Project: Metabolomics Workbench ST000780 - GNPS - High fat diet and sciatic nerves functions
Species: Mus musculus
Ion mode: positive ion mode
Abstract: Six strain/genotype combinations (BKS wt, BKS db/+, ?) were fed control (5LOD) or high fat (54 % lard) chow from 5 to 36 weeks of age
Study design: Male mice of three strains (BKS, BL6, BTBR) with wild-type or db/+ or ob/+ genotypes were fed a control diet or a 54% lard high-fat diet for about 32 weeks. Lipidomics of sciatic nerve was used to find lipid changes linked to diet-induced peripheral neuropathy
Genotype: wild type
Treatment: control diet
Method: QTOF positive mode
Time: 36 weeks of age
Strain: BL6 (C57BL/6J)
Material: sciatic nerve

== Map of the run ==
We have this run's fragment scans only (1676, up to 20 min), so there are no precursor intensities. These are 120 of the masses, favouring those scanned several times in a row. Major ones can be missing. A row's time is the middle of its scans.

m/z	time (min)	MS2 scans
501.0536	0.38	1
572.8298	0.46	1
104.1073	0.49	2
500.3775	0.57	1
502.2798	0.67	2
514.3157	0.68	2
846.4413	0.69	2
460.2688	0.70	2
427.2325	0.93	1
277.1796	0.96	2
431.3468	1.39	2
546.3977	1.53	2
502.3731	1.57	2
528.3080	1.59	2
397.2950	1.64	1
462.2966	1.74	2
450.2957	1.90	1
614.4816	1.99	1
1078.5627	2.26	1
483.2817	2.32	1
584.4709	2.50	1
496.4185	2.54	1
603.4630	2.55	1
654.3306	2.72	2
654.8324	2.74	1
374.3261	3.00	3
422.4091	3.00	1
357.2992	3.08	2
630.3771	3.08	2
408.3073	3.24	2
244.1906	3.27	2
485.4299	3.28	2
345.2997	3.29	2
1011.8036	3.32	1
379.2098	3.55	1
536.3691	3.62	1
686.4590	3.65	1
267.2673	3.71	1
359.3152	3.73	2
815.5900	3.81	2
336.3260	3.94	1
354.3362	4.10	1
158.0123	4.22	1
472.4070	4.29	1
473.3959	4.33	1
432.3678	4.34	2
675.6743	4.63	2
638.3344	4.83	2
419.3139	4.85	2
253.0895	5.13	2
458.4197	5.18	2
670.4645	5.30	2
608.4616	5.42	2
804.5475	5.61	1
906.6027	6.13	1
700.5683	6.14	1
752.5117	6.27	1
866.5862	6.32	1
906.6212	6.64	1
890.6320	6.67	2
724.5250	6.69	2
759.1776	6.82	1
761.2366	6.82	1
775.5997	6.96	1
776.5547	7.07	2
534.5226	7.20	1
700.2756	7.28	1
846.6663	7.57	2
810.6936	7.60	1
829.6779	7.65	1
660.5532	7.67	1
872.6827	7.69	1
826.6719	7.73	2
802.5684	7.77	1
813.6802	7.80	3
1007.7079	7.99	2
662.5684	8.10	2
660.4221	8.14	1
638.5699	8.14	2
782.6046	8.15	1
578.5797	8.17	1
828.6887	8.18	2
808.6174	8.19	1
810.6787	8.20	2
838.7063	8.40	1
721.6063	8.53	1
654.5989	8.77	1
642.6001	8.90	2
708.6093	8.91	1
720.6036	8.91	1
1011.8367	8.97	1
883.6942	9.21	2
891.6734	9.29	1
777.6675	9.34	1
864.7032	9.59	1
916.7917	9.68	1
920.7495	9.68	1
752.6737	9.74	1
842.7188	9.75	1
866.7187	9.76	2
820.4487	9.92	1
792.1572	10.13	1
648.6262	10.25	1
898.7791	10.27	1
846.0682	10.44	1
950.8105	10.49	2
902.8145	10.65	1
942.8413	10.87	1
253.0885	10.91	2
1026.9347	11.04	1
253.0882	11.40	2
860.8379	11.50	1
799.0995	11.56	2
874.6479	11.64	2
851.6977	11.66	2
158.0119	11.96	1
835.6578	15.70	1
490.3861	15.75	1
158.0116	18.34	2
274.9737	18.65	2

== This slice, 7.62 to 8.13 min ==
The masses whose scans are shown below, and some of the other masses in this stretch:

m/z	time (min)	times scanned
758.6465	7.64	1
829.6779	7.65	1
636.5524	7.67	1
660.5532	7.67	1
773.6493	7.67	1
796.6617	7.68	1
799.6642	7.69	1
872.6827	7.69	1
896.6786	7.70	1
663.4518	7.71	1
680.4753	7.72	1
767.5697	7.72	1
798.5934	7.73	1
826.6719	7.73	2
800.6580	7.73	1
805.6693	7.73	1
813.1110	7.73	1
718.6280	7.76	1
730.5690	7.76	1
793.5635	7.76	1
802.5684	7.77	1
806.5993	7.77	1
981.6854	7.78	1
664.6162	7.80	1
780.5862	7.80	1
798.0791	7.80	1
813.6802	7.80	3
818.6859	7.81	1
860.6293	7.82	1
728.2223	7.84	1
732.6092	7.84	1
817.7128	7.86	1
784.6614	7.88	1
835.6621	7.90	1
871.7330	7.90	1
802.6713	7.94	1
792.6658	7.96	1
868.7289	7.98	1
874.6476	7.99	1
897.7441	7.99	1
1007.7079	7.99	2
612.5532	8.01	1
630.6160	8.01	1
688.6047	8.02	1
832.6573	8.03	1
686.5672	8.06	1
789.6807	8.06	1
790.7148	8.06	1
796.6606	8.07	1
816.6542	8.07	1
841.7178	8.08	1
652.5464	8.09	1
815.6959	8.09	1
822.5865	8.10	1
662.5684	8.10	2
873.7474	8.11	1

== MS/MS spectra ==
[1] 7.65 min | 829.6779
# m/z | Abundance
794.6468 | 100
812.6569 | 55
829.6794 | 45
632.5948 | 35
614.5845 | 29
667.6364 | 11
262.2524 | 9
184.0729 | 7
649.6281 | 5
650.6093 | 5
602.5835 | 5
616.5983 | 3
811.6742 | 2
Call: Tentative composition C47H94N2O7P+. This ion alone may not settle the call.
Annotated peaks: 184.0729 C5H15NO4P+; 262.2524 C18H32N+; 650.6093 C41H80NO4+; 794.6468 C47H89NO6P+ (loss of H2O + NH3); 812.6569 C47H91NO7P+ (loss of NH3); 829.6794 C47H94N2O7P+ (precursor)

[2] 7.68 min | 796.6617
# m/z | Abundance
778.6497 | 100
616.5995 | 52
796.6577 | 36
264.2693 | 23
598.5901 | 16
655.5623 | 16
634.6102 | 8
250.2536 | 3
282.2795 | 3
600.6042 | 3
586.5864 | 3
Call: Ion formula C47H90NO8+; adduct and structure open.

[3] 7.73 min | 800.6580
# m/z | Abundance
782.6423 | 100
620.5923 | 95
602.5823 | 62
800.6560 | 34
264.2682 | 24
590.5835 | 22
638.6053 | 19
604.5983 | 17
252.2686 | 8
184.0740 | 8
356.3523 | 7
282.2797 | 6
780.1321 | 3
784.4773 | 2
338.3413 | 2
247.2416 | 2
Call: Ion formula C46H90NO9+; adduct and structure open. Class: Fatty Acyls.
Annotated peaks: 252.2686 C17H34N+; 264.2682 C18H34N+; 282.2797 C18H36NO+; 356.3523 C22H46NO2+; 590.5835 C39H76NO2+; 604.5983 C40H78NO2+; 638.6053 C40H80NO4+; 800.6560 C46H90NO9+ (precursor)

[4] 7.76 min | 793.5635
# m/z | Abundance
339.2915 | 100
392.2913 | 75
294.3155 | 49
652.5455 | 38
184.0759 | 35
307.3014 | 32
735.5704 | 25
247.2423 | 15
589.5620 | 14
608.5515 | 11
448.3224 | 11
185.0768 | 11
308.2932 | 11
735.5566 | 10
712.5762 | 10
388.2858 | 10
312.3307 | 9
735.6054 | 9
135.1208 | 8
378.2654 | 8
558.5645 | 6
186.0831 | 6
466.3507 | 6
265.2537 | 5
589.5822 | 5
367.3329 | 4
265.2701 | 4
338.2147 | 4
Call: Tentative composition C41H82N2O10P+.
Annotated peaks: 184.0759 C12H10NO+; 247.2423 C18H31+; 265.2537 C18H33O+; 294.3155 C20H40N+; 307.3014 C21H39O+; 308.2932 C20H38NO+; 378.2654 C22H36NO4+; 388.2858 C24H38NO3+; 392.2913 C20H43NO4P+; 448.3224 C23H47NO5P+; 558.5645 C38H72NO+; 652.5455 C39H75NO4P+; 735.5566 C40H80O9P+ (loss of CH2N2O)

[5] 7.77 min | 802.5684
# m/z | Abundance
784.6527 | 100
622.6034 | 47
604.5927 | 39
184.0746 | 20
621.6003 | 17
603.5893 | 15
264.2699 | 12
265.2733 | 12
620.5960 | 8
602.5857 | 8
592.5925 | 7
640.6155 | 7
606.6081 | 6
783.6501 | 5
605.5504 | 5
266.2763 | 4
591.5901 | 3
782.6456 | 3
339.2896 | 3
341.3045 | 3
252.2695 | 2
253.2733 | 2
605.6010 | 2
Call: Ion formula C45H82NNaO7P+; adduct and structure open. This ion alone may not settle the call.

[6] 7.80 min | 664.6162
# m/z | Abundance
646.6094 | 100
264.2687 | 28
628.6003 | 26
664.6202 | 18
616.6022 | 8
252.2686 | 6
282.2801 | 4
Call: Tentatively the lipid Cer 42:2;O3 (C42H81NO4, [M+H]+).
Annotated peaks: 252.2686 C17H34N+; 264.2687 C18H34N+; 616.6022 C41H78NO2+ (loss of CH4O2); 628.6003 C42H78NO2+ (loss of 2 H2O); 646.6094 C42H80NO3+ (loss of H2O); 664.6202 C42H82NO4+ (precursor)

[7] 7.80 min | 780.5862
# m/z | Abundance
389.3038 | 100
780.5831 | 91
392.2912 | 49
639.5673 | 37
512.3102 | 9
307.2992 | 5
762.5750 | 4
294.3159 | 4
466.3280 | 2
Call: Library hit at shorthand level: PE O-40:5 | C45H82NO7P | [M+H]+. Belongs to ether phosphatidylethanolamine.
Annotated peaks: 294.3159 C20H40N+; 307.2992 C21H39O+; 389.3038 C25H41O3+; 392.2912 C20H43NO4P+; 512.3102 C27H47NO6P+; 762.5750 C45H81NO6P+ (loss of H2O); 780.5831 C45H83NO7P+ (precursor)

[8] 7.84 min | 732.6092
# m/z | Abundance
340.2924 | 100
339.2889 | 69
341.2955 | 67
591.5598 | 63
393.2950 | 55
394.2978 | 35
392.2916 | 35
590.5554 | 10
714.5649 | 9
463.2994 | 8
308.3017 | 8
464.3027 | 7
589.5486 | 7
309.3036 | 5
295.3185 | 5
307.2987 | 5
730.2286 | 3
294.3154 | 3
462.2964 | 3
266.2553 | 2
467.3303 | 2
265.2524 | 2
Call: Tentative composition C43H83NNaO6+. This ion alone may not settle the call.
Annotated peaks: 393.2950 C22H42NaO4+; 394.2978 C23H40NO4+; 464.3027 C24H43NNaO6+; 590.5554 C38H72NO3+

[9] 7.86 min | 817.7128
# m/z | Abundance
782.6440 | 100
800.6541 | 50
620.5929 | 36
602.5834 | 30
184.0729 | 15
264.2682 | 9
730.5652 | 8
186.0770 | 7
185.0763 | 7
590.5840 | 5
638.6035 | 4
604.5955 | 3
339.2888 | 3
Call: Tentative composition C47H98N2O6P+.

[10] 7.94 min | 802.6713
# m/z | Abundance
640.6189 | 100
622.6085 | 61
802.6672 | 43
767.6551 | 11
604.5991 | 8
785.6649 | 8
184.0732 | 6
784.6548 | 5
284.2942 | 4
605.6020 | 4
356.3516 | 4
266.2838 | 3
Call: Ion formula C46H92NO9+; adduct and structure open. Class: Sphingolipids.
Annotated peaks: 284.2942 C18H38NO+; 604.5991 C40H78NO2+

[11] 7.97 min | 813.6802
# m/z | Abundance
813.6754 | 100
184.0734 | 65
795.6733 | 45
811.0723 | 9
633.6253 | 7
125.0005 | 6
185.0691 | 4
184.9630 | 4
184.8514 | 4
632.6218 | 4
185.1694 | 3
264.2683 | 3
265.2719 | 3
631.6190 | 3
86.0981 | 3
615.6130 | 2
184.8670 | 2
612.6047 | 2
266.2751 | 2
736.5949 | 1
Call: [M+H]+ of SM 42:2;O2, C47H93N2O6P (rule-based lipid annotation).
Annotated peaks: 125.0005 C2H6O4P+; 184.0734 C5H15NO4P+; 185.0691 C4H14N2O4P+; 264.2683 C18H34N+; 795.6733 C47H92N2O5P+ (loss of H2O)

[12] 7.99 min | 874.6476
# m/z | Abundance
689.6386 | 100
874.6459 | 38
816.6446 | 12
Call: Fragments are those of a phosphatidylserine. Mass fits PS 42:1, C48H92NO10P, as [M+H]+.
Annotated peaks: 816.6446 C46H91NO8P+ (loss of C2H2O2); 874.6459 C48H93NO10P+ (precursor)

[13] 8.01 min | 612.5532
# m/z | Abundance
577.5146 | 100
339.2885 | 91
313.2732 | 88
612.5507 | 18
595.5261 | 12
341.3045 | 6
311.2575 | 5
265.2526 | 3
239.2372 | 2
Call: [M+NH4]+ of DG 16:0_18:1, C37H70O5 (rule-based lipid annotation).
Annotated peaks: 311.2575 C19H35O3+; 313.2732 C19H37O3+; 339.2885 C21H39O3+; 341.3045 C21H41O3+; 595.5261 C37H71O5+ (loss of NH3); 612.5507 C37H74NO5+ (precursor)

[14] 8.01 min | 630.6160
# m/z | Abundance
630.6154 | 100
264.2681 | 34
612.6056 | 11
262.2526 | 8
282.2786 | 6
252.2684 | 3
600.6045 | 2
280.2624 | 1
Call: Ion formula C42H80NO2+; adduct and structure open. Class: Sphingolipids.
Annotated peaks: 252.2684 C17H34N+; 262.2526 C18H32N+; 264.2681 C18H34N+; 282.2786 C18H36NO+; 600.6045 C41H78NO+ (loss of CH2O); 612.6056 C42H78NO+ (loss of H2O); 630.6154 C42H80NO2+ (precursor)

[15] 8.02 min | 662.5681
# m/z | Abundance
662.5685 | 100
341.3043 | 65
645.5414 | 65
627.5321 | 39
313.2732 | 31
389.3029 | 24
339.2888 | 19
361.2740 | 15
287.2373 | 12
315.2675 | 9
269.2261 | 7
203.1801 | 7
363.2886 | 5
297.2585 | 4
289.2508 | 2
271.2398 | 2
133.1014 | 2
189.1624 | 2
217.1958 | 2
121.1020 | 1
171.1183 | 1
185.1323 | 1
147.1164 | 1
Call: [M+NH4]+ of DG 38:4, C41H72O5 (rule-based lipid annotation).
Annotated peaks: 203.1801 C15H23+; 269.2261 C20H29+; 287.2373 C20H31O+; 297.2585 C22H33+; 313.2732 C19H37O3+; 315.2675 C22H35O+; 339.2888 C21H39O3+; 341.3043 C21H41O3+; 361.2740 C23H37O3+; 363.2886 C23H39O3+; 389.3029 C25H41O3+; 627.5321 C41H71O4+ (loss of H2O + NH3); 645.5414 C41H73O5+ (loss of NH3); 662.5685 C41H76NO5+ (precursor)

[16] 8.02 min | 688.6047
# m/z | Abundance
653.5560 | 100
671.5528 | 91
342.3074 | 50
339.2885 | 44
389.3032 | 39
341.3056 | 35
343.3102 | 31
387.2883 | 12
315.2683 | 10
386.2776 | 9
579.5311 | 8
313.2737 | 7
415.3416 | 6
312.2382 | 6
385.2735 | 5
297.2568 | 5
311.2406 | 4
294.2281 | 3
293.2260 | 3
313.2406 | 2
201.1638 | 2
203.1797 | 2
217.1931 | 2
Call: Tentative composition C40H82NO7+. A better scan would help confirm this.

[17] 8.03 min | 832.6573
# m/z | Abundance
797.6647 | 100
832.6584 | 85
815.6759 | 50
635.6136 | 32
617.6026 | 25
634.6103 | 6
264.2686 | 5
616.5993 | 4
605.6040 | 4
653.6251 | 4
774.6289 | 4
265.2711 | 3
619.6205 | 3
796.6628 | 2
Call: Tentative composition C48H91NNaO8+. Some main peaks are unassigned, so the spectrum may be mixed.

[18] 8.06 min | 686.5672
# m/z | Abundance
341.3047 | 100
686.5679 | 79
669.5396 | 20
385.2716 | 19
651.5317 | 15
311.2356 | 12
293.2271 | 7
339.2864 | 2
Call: Level 3: DG 18:0_22:6 | C43H72O5 | [M+NH4]+.
Annotated peaks: 293.2271 C22H29+; 311.2356 C22H31O+; 341.3047 C21H41O3+; 385.2716 C25H37O3+; 651.5317 C43H71O4+ (loss of H2O + NH3); 686.5679 C43H76NO5+ (precursor)

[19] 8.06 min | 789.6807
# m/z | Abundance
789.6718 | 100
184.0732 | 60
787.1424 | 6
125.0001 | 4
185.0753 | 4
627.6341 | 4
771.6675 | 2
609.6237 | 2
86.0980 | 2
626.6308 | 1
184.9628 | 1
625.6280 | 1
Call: Lipid: SM 40:0;O2 (C45H93N2O6P, [M+H]+). Only the total of carbons and double bonds is known.
Annotated peaks: 125.0001 C2H6O4P+; 184.0732 C5H15NO4P+

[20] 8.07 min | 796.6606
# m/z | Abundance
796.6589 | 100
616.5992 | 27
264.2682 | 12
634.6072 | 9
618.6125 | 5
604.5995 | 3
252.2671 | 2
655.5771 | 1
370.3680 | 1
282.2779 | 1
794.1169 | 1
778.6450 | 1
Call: Lipid: HexCer 18:1;O2/23:1 (C47H89NO8, [M+H]+).
Annotated peaks: 252.2671 C17H34N+; 264.2682 C18H34N+; 370.3680 C23H48NO2+; 604.5995 C40H78NO2+; 616.5992 C41H78NO2+; 796.6589 C47H90NO8+ (precursor)

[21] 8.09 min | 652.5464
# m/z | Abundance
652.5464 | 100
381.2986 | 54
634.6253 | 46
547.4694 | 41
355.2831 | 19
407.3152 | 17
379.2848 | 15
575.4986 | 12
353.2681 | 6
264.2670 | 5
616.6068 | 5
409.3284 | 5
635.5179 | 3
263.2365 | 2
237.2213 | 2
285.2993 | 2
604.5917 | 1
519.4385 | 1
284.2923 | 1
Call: Lipid: TG 36:2 (C39H70O6, [M+NH4]+).
Annotated peaks: 263.2365 C18H31O+; 264.2670 C18H34N+; 353.2681 C21H37O4+; 355.2831 C21H39O4+; 379.2848 C23H39O4+; 381.2986 C23H41O4+; 407.3152 C25H43O4+; 409.3284 C25H45O4+; 547.4694 C35H63O4+; 652.5464 C39H74NO6+ (precursor)

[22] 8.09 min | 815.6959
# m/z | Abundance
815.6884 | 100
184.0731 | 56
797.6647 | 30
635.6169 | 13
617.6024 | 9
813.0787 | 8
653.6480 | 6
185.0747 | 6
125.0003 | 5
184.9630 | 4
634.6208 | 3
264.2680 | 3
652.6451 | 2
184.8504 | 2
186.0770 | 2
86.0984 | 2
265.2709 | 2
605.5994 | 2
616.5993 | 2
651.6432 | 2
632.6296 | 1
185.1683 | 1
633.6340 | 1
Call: Level 3: SM 42:1;O2 | C47H95N2O6P | [M+H]+.
Annotated peaks: 125.0003 C2H6O4P+; 184.0731 C5H15NO4P+; 264.2680 C18H34N+; 635.6169 C45H79O+; 652.6451 C45H82NO+

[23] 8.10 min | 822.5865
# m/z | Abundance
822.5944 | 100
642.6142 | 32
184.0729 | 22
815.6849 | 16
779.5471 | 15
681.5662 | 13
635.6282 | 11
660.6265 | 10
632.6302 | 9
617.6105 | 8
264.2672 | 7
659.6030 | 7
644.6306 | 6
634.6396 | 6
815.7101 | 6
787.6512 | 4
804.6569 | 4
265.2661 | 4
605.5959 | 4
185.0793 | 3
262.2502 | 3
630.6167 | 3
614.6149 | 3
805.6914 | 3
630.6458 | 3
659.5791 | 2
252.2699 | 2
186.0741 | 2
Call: Tentative composition C45H86NNaO8P+. This ion alone may not settle the call.
Annotated peaks: 185.0793 C7H14NaO4+; 186.0741 C6H13NNaO4+; 252.2699 C17H34N+; 262.2502 C16H33NNa+; 659.6030 C43H79O4+; 822.5944 C45H86NNaO8P+ (precursor)

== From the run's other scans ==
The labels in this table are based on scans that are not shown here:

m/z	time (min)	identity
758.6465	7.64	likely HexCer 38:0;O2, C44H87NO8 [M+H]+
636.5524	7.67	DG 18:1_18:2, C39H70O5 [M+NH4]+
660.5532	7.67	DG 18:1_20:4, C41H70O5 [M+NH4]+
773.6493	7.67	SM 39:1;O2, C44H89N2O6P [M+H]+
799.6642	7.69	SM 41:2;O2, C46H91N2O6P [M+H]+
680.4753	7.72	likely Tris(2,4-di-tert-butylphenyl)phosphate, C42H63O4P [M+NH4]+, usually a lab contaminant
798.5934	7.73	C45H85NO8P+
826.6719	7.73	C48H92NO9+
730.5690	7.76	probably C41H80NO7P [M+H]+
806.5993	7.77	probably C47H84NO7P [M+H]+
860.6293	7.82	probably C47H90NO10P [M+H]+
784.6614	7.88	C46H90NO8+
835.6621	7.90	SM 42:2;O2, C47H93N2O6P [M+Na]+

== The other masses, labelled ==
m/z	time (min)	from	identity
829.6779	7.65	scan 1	tentatively C47H94N2O7P+
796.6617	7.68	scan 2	probably C47H90NO8+
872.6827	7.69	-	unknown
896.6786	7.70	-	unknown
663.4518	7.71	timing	probably [M+H]+ of the molecule that gives 680.4753 (likely Tris(2,4-di-tert-butylphenyl)phosphate), usually a lab contaminant
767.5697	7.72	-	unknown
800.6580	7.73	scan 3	C46H90NO9+
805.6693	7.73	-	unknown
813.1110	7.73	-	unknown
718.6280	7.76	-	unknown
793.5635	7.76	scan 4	tentatively C41H82N2O10P+
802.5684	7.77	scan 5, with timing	probably [M+Na]+ of the molecule that gives 780.5862 (putatively PE O-40:5)
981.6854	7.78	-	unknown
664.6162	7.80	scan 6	tentatively Cer 42:2;O3, C42H81NO4 [M+H]+
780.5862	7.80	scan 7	putatively PE O-40:5, C45H82NO7P [M+H]+
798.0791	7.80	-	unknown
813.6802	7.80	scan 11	SM 42:2;O2, C47H93N2O6P [M+H]+
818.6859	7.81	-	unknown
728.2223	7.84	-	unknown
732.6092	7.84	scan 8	tentatively C43H83NNaO6+
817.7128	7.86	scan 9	tentatively C47H98N2O6P+
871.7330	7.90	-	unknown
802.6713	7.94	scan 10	C46H92NO9+
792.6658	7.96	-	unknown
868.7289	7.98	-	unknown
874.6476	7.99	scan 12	PS 42:1, C48H92NO10P [M+H]+
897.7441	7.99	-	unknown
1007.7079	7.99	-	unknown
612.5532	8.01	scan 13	DG 16:0_18:1, C37H70O5 [M+NH4]+
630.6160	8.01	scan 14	C42H80NO2+
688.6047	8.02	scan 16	tentatively C40H82NO7+
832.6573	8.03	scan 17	tentatively C48H91NNaO8+ (the spectrum may be mixed)
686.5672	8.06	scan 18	DG 18:0_22:6, C43H72O5 [M+NH4]+
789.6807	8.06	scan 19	SM 40:0;O2, C45H93N2O6P [M+H]+
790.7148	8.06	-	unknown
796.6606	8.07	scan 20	HexCer 18:1;O2/23:1, C47H89NO8 [M+H]+
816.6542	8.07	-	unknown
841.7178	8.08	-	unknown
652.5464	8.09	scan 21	TG 36:2, C39H70O6 [M+NH4]+
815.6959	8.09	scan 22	SM 42:1;O2, C47H95N2O6P [M+H]+
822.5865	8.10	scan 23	tentatively C45H86NNaO8P+
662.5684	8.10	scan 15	DG 38:4, C41H72O5 [M+NH4]+
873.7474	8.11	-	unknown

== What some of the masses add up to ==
- At 7.72 min, 2 masses probably come from one molecule, likely Tris(2,4-di-tert-butylphenyl)phosphate (C42H63O4P), usually a lab contaminant: 680.4753 [M+NH4]+ and 663.4518 [M+H]+.
- At 7.80 min, 2 masses probably come from one molecule, putatively PE O-40:5 (C45H82NO7P): 780.5862 [M+H]+ and 802.5684 [M+Na]+.